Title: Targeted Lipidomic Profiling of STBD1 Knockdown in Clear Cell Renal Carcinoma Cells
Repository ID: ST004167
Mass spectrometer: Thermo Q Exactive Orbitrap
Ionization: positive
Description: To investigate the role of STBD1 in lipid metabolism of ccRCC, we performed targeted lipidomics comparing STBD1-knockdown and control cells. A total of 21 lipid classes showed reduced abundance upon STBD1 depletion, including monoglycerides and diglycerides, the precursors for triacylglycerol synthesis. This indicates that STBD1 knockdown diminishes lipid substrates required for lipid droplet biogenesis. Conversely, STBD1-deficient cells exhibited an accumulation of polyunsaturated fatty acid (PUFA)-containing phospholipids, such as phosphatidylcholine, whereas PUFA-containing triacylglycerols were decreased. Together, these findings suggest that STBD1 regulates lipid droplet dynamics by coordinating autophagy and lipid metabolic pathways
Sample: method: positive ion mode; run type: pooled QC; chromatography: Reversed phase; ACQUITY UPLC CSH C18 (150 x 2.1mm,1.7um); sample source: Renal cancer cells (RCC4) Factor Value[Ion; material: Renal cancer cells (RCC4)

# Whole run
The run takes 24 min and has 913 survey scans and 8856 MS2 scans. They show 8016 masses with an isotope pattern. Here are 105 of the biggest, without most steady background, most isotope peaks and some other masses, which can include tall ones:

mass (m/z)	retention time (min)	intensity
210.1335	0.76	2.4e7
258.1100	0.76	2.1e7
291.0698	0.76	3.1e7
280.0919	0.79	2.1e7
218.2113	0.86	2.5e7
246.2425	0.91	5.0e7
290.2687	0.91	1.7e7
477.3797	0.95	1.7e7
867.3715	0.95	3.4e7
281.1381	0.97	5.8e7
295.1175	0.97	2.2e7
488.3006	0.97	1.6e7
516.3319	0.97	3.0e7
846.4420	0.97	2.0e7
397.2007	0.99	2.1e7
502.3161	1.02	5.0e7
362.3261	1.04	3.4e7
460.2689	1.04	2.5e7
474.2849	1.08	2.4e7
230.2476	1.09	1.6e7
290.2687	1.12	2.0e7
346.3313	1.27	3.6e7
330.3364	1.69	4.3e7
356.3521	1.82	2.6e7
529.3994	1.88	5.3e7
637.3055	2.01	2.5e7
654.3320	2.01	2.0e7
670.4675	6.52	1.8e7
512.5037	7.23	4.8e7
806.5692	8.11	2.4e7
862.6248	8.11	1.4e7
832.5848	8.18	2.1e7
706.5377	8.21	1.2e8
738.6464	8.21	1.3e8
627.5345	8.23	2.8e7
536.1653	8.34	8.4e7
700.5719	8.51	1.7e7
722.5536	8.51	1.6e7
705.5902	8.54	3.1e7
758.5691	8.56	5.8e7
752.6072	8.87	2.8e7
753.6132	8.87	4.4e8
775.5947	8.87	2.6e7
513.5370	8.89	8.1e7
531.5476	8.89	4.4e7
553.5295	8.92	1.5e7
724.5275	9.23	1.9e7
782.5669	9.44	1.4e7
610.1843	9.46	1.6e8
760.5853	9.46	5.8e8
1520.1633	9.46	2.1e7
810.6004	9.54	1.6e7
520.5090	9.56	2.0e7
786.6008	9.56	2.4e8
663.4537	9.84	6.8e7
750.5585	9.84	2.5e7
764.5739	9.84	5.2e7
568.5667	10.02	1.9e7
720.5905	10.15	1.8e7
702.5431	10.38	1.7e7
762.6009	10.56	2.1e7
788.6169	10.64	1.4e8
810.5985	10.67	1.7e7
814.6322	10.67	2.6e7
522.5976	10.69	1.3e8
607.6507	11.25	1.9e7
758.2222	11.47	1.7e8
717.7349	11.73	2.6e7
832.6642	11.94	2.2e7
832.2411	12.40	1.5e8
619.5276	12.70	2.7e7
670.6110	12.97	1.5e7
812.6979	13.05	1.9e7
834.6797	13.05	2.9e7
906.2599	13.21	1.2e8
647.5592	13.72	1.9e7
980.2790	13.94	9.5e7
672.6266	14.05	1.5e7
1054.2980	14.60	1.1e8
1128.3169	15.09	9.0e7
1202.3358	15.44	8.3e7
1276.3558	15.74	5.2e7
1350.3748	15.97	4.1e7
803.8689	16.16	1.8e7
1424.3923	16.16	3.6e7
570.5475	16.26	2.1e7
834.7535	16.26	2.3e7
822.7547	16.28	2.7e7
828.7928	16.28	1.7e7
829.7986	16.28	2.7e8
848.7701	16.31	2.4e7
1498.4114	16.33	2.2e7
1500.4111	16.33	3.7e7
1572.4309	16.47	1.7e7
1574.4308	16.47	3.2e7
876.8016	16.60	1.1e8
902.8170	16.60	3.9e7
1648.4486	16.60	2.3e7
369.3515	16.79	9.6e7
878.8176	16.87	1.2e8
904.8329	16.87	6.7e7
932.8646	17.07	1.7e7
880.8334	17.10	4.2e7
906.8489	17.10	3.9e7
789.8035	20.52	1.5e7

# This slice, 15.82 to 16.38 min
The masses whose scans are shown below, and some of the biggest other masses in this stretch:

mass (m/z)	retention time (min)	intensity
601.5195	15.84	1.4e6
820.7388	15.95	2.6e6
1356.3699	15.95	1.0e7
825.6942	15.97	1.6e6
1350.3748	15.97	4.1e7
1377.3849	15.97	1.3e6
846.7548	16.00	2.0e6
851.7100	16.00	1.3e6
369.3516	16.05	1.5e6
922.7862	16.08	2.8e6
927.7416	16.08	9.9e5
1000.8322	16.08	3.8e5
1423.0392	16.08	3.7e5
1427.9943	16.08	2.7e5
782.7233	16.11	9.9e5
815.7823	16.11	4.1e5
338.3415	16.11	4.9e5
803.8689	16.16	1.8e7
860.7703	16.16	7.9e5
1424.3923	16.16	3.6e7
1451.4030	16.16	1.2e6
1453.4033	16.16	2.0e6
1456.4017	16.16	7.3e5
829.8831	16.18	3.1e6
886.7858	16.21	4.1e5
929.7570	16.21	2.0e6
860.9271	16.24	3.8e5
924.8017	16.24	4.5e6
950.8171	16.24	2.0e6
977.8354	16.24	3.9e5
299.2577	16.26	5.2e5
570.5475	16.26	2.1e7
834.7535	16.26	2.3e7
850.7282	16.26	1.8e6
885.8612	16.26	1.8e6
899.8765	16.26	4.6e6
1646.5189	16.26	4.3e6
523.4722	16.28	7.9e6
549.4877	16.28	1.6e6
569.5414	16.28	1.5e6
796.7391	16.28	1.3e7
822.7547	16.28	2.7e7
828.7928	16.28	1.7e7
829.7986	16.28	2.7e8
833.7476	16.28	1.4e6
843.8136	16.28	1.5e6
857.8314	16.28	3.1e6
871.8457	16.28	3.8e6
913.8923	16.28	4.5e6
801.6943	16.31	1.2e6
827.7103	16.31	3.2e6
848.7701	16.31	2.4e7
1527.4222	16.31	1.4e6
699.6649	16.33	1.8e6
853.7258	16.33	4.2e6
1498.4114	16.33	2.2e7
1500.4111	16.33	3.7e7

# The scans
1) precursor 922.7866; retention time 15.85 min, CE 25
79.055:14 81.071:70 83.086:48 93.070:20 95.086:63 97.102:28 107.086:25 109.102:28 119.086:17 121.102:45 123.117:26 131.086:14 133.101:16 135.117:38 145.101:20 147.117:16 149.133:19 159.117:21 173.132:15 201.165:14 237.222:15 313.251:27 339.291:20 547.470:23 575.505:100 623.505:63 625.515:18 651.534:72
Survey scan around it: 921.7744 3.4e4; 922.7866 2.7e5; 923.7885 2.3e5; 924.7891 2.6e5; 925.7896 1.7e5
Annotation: [M+NH4]+ of TG 56:7, C59H100O6 (rule-based lipid annotation).
Peaks: 79.055 = C6H7+ | 81.071 = C6H9+ | 83.086 = C6H11+ | 93.070 = C7H9+ | 95.086 = C7H11+ | 97.102 = C7H13+ | 107.086 = C8H11+ | 109.102 = C8H13+ | 119.086 = C9H11+ | 121.102 = C9H13+ | 123.117 = C9H15+ | 131.086 = C10H11+ | 133.101 = C10H13+ | 135.117 = C10H15+ | 145.101 = C11H13+ | 147.117 = C11H15+ | 149.133 = C11H17+ | 159.117 = C12H15+ | 173.132 = C13H17+ | 201.165 = C15H21+ | 237.222 = C16H29O+ | 339.291 = C21H39O3+ | 575.505 = C37H67O4+ | 623.505 = C41H67O4+

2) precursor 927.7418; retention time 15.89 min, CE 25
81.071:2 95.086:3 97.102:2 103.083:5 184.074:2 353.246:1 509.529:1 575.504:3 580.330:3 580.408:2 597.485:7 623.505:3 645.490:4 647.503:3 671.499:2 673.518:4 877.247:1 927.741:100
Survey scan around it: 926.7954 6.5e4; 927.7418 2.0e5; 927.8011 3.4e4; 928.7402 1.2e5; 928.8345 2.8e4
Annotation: Comes out with scan 1, and together they fit one molecule, C59H100O6, as [M+NH4]+ there and [M+Na]+ here. The ion is then C59H100NaO6+.
Peaks: 81.071 = C6H9+ | 95.086 = C7H11+ | 97.102 = C7H13+ | 353.246 = C22H34NaO2+ | 647.503 = C41H68NaO4+ | 673.518 = C43H70NaO4+ | 927.741 = C59H100NaO6+ precursor

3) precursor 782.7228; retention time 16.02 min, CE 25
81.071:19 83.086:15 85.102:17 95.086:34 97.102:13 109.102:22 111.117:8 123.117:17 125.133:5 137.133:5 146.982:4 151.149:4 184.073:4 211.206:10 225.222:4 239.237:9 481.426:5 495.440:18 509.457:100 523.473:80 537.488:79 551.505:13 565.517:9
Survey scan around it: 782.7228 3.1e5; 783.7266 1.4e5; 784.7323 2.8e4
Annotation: triacylglycerol; TG 45:0; C48H92O6; [M+NH4]+.
Peaks: 81.071 = C6H9+ | 83.086 = C6H11+ | 85.102 = C6H13+ | 95.086 = C7H11+ | 97.102 = C7H13+ | 109.102 = C8H13+ | 111.117 = C8H15+ | 123.117 = C9H15+ | 125.133 = C9H17+ | 137.133 = C10H17+ | 151.149 = C11H19+ | 211.206 = C14H27O+ | 481.426 = C30H57O4+ | 509.457 = C32H61O4+ | 523.473 = C33H63O4+ | 537.488 = C34H65O4+ | 551.505 = C35H67O4+

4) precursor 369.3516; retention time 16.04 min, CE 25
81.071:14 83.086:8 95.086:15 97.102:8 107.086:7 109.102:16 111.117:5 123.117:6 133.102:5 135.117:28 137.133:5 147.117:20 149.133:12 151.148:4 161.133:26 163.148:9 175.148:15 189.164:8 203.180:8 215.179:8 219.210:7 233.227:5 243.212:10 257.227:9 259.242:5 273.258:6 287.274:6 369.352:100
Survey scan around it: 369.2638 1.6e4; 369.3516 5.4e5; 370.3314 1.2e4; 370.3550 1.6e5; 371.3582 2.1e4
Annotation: Ion formula C27H45+; adduct and structure open. (p = 1.00). Likely class: Steroids and steroid derivatives.
Peaks: 81.071 = C6H9+ | 83.086 = C6H11+ | 95.086 = C7H11+ | 97.102 = C7H13+ | 107.086 = C8H11+ | 109.102 = C8H13+ | 111.117 = C8H15+ | 123.117 = C9H15+ | 133.102 = C10H13+ | 135.117 = C10H15+ | 137.133 = C10H17+ | 147.117 = C11H15+ | 149.133 = C11H17+ | 161.133 = C12H17+ | 163.148 = C12H19+ | 175.148 = C13H19+ (C14H26 lost) | 189.164 = C14H21+ (C13H24 lost) | 203.180 = C15H23+ (C12H22 lost) | 233.227 = C17H29+ (C10H16 lost) | 243.212 = C18H27+ (C9H18 lost) | 257.227 = C19H29+ (C8H16 lost) | 273.258 = C20H33+ (C7H12 lost) | 287.274 = C21H35+ (C6H10 lost) | 369.352 = C27H45+ precursor

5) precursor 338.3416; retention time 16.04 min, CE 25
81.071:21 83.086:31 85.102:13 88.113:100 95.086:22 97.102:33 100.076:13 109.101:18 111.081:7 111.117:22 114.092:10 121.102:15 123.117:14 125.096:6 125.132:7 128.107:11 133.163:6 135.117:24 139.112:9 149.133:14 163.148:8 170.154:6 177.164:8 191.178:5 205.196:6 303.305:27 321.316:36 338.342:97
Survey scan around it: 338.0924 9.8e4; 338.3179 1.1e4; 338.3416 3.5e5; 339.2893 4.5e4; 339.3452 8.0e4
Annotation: Likely formula C22H43NO ([M+H]+, ion C22H44NO+). (p = 0.93). Likely class: Fatty Acyls.
Peaks: 81.071 = C6H9+ | 83.086 = C6H11+ | 85.102 = C6H13+ | 88.113 = C5H14N+ | 95.086 = C7H11+ | 97.102 = C7H13+ | 100.076 = C5H10NO+ | 109.101 = C8H13+ | 111.081 = C7H11O+ | 111.117 = C8H15+ | 114.092 = C6H12NO+ | 121.102 = C9H13+ | 123.117 = C9H15+ | 125.096 = C8H13O+ | 125.132 = C9H17+ | 128.107 = C7H14NO+ | 135.117 = C10H15+ | 139.112 = C9H15O+ (C13H29N lost) | 149.133 = C11H17+ | 163.148 = C12H19+ | 170.154 = C10H20NO+ (C12H24 lost) | 177.164 = C13H21+ | 303.305 = C22H39+ (H2O + NH3 lost) | 321.316 = C22H41O+ (NH3 lost) | 338.342 = C22H44NO+ precursor

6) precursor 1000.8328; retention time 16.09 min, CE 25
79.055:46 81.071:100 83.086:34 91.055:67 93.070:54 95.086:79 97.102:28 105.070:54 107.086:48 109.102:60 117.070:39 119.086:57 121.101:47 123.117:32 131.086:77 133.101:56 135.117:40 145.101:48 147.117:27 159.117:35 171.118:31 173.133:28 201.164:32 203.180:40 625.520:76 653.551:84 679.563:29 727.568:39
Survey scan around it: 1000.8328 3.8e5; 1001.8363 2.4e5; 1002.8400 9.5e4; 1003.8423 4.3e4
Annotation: triacylglycerol; TG 62:10; C65H106O6; [M+NH4]+.
Peaks: 79.055 = C6H7+ | 81.071 = C6H9+ | 83.086 = C6H11+ | 91.055 = C7H7+ | 93.070 = C7H9+ | 95.086 = C7H11+ | 97.102 = C7H13+ | 105.070 = C8H9+ | 107.086 = C8H11+ | 109.102 = C8H13+ | 117.070 = C9H9+ | 119.086 = C9H11+ | 121.101 = C9H13+ | 123.117 = C9H15+ | 131.086 = C10H11+ | 133.101 = C10H13+ | 135.117 = C10H15+ | 145.101 = C11H13+ | 147.117 = C11H15+ | 159.117 = C12H15+ | 171.118 = C13H15+ | 173.133 = C13H17+ | 201.164 = C15H21+ | 203.180 = C15H23+ | 625.520 = C41H69O4+ | 653.551 = C43H73O4+ | 727.568 = C49H75O4+

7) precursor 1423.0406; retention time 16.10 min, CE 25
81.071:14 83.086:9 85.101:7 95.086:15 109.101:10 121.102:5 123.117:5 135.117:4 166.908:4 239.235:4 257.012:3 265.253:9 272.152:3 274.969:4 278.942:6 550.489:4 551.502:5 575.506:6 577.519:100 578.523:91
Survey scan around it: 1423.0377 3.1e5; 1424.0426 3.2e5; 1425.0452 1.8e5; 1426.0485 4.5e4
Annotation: Ion formula C77H150NO17P2+; adduct and structure open. Much of the strong signal is not assigned to this ion.

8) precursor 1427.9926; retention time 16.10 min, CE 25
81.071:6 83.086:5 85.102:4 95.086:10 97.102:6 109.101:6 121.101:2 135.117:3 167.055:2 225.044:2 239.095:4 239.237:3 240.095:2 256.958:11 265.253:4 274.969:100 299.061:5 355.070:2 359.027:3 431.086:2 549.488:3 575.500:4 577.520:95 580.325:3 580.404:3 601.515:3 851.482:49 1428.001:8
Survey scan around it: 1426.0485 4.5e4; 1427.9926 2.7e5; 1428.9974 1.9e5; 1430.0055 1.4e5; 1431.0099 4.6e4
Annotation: Best ion formula, uncertain: C77H146NaO17P2+. This ion alone may not settle the call. Much of the strong signal is not assigned to this ion.

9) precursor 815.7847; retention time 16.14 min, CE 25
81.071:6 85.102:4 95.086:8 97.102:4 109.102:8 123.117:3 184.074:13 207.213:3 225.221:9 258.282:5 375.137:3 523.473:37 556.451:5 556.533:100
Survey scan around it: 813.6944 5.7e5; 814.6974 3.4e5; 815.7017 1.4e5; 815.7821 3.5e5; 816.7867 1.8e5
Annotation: Small ions: 109.102 C8H13+, 95.086 C7H11+, 81.071 C6H9+.

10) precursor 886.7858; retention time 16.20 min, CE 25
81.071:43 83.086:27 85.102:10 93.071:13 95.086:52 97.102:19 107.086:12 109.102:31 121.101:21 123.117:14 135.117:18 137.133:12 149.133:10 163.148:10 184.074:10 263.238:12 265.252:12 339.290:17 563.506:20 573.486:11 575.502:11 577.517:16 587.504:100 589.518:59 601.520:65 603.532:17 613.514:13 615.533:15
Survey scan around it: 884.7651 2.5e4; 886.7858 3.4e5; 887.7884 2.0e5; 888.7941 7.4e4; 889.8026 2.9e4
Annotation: Level 3: TG 53:4 | C56H100O6 | [M+NH4]+.
Peaks: 81.071 = C6H9+ | 83.086 = C6H11+ | 85.102 = C6H13+ | 93.071 = C7H9+ | 95.086 = C7H11+ | 97.102 = C7H13+ | 107.086 = C8H11+ | 109.102 = C8H13+ | 121.101 = C9H13+ | 123.117 = C9H15+ | 135.117 = C10H15+ | 137.133 = C10H17+ | 149.133 = C11H17+ | 163.148 = C12H19+ | 263.238 = C18H31O+ | 339.290 = C21H39O3+ | 563.506 = C36H67O4+ | 601.520 = C39H69O4+

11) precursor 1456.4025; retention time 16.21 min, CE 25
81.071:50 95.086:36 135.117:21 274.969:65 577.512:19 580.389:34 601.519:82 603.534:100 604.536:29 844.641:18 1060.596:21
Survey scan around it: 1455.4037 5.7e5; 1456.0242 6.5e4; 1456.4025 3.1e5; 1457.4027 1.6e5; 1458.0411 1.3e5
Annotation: Small ions: 135.117 C10H15+, 95.086 C7H11+, 81.071 C6H9+.

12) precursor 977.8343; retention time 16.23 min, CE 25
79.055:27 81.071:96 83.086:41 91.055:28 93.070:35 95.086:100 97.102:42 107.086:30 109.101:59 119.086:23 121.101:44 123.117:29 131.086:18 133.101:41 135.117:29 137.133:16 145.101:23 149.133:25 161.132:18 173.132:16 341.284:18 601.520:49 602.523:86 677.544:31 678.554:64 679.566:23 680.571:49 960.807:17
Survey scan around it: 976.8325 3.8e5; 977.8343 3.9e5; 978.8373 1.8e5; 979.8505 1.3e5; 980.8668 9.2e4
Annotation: Best ion formula, uncertain: C63H110NO6+.

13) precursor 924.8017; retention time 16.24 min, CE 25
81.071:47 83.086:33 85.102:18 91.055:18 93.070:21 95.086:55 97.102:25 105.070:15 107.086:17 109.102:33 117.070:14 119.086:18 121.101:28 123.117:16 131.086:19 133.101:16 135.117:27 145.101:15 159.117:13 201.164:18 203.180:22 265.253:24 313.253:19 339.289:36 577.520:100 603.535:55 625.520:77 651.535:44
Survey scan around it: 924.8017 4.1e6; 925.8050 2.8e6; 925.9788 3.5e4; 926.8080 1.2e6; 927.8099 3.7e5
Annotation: [M+NH4]+ of TG 56:6, C59H102O6 (rule-based lipid annotation).
Peaks: 81.071 = C6H9+ | 83.086 = C6H11+ | 85.102 = C6H13+ | 91.055 = C7H7+ | 93.070 = C7H9+ | 95.086 = C7H11+ | 97.102 = C7H13+ | 105.070 = C8H9+ | 107.086 = C8H11+ | 109.102 = C8H13+ | 117.070 = C9H9+ | 119.086 = C9H11+ | 121.101 = C9H13+ | 123.117 = C9H15+ | 131.086 = C10H11+ | 133.101 = C10H13+ | 135.117 = C10H15+ | 145.101 = C11H13+ | 159.117 = C12H15+ | 201.164 = C15H21+ | 203.180 = C15H23+ | 313.253 = C22H33O+

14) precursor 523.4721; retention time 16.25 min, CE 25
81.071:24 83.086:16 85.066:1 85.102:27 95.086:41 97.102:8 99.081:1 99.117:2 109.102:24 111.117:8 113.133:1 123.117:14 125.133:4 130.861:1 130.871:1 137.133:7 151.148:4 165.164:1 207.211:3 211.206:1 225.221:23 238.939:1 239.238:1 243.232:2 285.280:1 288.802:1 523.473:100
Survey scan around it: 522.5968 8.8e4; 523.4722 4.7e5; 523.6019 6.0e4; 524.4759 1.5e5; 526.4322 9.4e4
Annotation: Best ion formula, uncertain: C33H63O4+. (p = 0.66).
Peaks: 81.071 = C6H9+ | 83.086 = C6H11+ | 85.102 = C6H13+ | 95.086 = C7H11+ | 97.102 = C7H13+ | 99.117 = C7H15+ | 109.102 = C8H13+ | 111.117 = C8H15+ | 123.117 = C9H15+ | 125.133 = C9H17+ | 137.133 = C10H17+ | 151.148 = C11H19+ | 207.211 = C15H27+ | 225.221 = C15H29O+ | 243.232 = C15H31O2+ | 523.473 = C33H63O4+ precursor

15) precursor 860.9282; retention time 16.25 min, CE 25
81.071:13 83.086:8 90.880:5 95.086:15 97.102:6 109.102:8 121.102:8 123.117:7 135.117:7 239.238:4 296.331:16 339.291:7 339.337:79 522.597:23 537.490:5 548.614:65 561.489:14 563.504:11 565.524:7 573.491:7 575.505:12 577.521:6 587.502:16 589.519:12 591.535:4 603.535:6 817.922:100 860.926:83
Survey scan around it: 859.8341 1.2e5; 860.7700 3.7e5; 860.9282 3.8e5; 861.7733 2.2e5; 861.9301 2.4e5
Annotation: Small ions: 135.117 C10H15+, 123.117 C9H15+, 121.102 C9H13+, 109.102 C8H13+, 97.102 C7H13+, 95.086 C7H11+, 83.086 C6H11+, 81.071 C6H9+.

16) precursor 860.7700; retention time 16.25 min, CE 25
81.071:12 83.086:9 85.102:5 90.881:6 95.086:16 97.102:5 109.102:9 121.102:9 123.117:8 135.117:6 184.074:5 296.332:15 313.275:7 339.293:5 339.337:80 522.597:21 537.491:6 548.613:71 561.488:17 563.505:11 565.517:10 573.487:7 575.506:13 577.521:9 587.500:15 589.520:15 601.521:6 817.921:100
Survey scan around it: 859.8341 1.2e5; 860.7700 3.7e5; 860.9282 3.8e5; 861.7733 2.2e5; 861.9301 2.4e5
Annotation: Ion formula C54H102NO6+; adduct and structure open. The spectrum may be mixed.

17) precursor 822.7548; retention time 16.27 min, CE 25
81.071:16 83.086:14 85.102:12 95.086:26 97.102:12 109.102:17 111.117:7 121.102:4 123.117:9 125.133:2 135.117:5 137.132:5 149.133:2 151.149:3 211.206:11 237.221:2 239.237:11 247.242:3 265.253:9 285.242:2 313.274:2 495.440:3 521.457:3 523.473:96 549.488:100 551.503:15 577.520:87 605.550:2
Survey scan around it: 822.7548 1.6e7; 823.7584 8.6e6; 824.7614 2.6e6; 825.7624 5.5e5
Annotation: Level 3: TG 48:1 | C51H96O6 | [M+NH4]+.
Peaks: 81.071 = C6H9+ | 83.086 = C6H11+ | 85.102 = C6H13+ | 95.086 = C7H11+ | 97.102 = C7H13+ | 109.102 = C8H13+ | 111.117 = C8H15+ | 121.102 = C9H13+ | 123.117 = C9H15+ | 135.117 = C10H15+ | 137.132 = C10H17+ | 211.206 = C14H27O+

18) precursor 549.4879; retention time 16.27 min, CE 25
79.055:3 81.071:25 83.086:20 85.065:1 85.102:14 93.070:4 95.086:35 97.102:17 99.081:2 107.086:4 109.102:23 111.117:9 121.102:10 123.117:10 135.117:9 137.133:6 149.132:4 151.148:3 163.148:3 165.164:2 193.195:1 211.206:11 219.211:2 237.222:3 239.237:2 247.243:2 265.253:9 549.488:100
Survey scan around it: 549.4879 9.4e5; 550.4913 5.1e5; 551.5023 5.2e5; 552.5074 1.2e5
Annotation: Ion formula C35H65O4+; adduct and structure open. (p = 1.00). Likely class: Glycerolipids.
Peaks: 79.055 = C6H7+ | 81.071 = C6H9+ | 83.086 = C6H11+ | 85.102 = C6H13+ | 93.070 = C7H9+ | 95.086 = C7H11+ | 97.102 = C7H13+ | 99.081 = C6H11O+ | 107.086 = C8H11+ | 109.102 = C8H13+ | 111.117 = C8H15+ | 121.102 = C9H13+ | 123.117 = C9H15+ | 135.117 = C10H15+ | 137.133 = C10H17+ | 149.132 = C11H17+ | 151.148 = C11H19+ | 163.148 = C12H19+ | 165.164 = C12H21+ | 211.206 = C14H27O+ | 219.211 = C16H27+ | 237.222 = C16H29O+ | 239.237 = C16H31O+ | 247.243 = C18H31+ | 265.253 = C18H33O+ | 549.488 = C35H65O4+ precursor

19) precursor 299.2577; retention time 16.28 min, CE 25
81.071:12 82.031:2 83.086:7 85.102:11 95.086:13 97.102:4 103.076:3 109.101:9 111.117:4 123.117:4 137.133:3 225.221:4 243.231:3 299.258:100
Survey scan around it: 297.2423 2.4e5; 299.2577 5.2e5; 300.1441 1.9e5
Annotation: A weak lead: MG 15:0, C18H36O4, [M+H-H2O]+. (p = 0.62).
Peaks: 81.071 = C6H9+ | 83.086 = C6H11+ | 85.102 = C6H13+ | 95.086 = C7H11+ | 97.102 = C7H13+ | 103.076 = C5H11O2+ (C13H24O lost) | 109.101 = C8H13+ (C10H22O3 lost) | 111.117 = C8H15+ (C10H20O3 lost) | 123.117 = C9H15+ (C9H20O3 lost) | 137.133 = C10H17+ (C8H18O3 lost) | 299.258 = C18H35O3+ precursor

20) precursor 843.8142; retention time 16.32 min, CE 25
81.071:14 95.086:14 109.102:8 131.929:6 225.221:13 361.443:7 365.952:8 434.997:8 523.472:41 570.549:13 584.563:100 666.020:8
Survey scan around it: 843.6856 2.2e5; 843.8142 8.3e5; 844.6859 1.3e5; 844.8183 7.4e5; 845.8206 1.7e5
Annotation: Small ions: 109.102 C8H13+, 95.086 C7H11+, 81.071 C6H9+.

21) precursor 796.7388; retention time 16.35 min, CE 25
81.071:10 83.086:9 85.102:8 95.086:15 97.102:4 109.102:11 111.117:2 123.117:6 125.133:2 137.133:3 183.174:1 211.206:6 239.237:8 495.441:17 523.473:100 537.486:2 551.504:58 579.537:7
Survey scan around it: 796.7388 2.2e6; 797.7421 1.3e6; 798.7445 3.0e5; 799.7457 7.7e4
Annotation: Lipid: TG 46:0 (C49H94O6, [M+NH4]+).
Peaks: 81.071 = C6H9+ | 83.086 = C6H11+ | 85.102 = C6H13+ | 95.086 = C7H11+ | 97.102 = C7H13+ | 109.102 = C8H13+ | 123.117 = C9H15+ | 239.237 = C16H31O+ | 579.537 = C37H71O4+

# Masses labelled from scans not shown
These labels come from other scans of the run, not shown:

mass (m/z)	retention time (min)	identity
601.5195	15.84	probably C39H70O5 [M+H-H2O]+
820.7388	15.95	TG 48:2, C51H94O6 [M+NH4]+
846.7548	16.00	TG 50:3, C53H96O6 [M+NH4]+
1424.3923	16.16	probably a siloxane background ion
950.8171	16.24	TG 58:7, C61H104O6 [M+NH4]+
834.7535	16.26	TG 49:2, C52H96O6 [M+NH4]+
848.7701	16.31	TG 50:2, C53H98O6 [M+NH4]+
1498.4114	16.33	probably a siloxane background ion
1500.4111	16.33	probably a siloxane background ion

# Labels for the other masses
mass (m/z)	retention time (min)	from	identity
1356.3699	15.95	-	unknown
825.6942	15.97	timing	probably [M+Na]+ of the molecule that gives 820.7388 (TG 48:2)
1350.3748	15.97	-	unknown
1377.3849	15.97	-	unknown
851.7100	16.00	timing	probably [M+Na]+ of the molecule that gives 846.7548 (TG 50:3)
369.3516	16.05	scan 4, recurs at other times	C27H45+ (perhaps background, or a peak's tail)
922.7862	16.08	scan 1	TG 56:7, C59H100O6 [M+NH4]+
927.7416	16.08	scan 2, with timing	probably [M+Na]+ of the molecule that gives 922.7862 (TG 56:7)
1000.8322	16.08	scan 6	TG 62:10, C65H106O6 [M+NH4]+
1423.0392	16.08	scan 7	probably C77H150NO17P2+ (the spectrum may be mixed)
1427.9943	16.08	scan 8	tentatively C77H146NaO17P2+ (the spectrum may be mixed)
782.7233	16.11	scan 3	TG 45:0, C48H92O6 [M+NH4]+
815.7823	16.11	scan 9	unknown
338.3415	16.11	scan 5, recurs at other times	probably C22H43NO [M+H]+ (perhaps background, or a peak's tail)
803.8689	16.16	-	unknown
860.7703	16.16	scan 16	probably C54H102NO6+ (the spectrum may be mixed)
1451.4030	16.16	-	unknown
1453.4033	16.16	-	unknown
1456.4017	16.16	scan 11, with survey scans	probably an isotope peak of 1453.4033
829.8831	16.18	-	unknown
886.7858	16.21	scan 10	TG 53:4, C56H100O6 [M+NH4]+
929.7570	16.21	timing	probably [M+Na]+ of the molecule that gives 924.8017 (TG 56:6)
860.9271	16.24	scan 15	unknown
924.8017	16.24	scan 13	TG 56:6, C59H102O6 [M+NH4]+
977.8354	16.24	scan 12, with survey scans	probably an isotope peak of 976.8328
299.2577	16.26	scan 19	tentatively MG 15:0, C18H36O4 [M+H-H2O]+
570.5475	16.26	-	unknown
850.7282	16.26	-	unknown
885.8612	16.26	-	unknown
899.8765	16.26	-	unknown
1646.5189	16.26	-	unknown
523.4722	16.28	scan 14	tentatively C33H63O4+
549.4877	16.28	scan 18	C35H65O4+
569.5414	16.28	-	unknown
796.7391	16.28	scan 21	TG 46:0, C49H94O6 [M+NH4]+
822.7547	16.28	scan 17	TG 48:1, C51H96O6 [M+NH4]+
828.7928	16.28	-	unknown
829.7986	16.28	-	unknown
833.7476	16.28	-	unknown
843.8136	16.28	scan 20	unknown
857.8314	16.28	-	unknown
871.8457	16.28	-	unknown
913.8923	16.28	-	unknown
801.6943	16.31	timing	probably [M+Na]+ of the molecule that gives 796.7391 (TG 46:0)
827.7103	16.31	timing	probably [M+Na]+ of the molecule that gives 822.7547 (TG 48:1)
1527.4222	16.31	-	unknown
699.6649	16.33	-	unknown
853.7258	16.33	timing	probably [M+Na]+ of the molecule that gives 848.7701 (TG 50:2)

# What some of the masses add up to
- At 15.95 min, 2 masses probably come from one molecule, TG 48:2 (C51H94O6): 820.7388 [M+NH4]+ and 825.6942 [M+Na]+.
- At 16.00 min, 2 masses probably come from one molecule, TG 50:3 (C53H96O6): 846.7548 [M+NH4]+ and 851.7100 [M+Na]+.
- At 16.08 min, 2 masses probably come from one molecule, TG 56:7 (C59H100O6): 922.7862 [M+NH4]+ and 927.7416 [M+Na]+.
- At 16.24 min, 2 masses probably come from one molecule, TG 56:6 (C59H102O6): 924.8017 [M+NH4]+ and 929.7570 [M+Na]+.
- At 16.28 min, 2 masses probably come from one molecule, TG 48:1 (C51H96O6): 822.7547 [M+NH4]+ and 827.7103 [M+Na]+.
- At 16.28 min, 2 masses probably come from one molecule, TG 46:0 (C49H94O6): 796.7391 [M+NH4]+ and 801.6943 [M+Na]+.
- At 16.31 min, 2 masses probably come from one molecule, TG 50:2 (C53H98O6): 848.7701 [M+NH4]+ and 853.7258 [M+Na]+.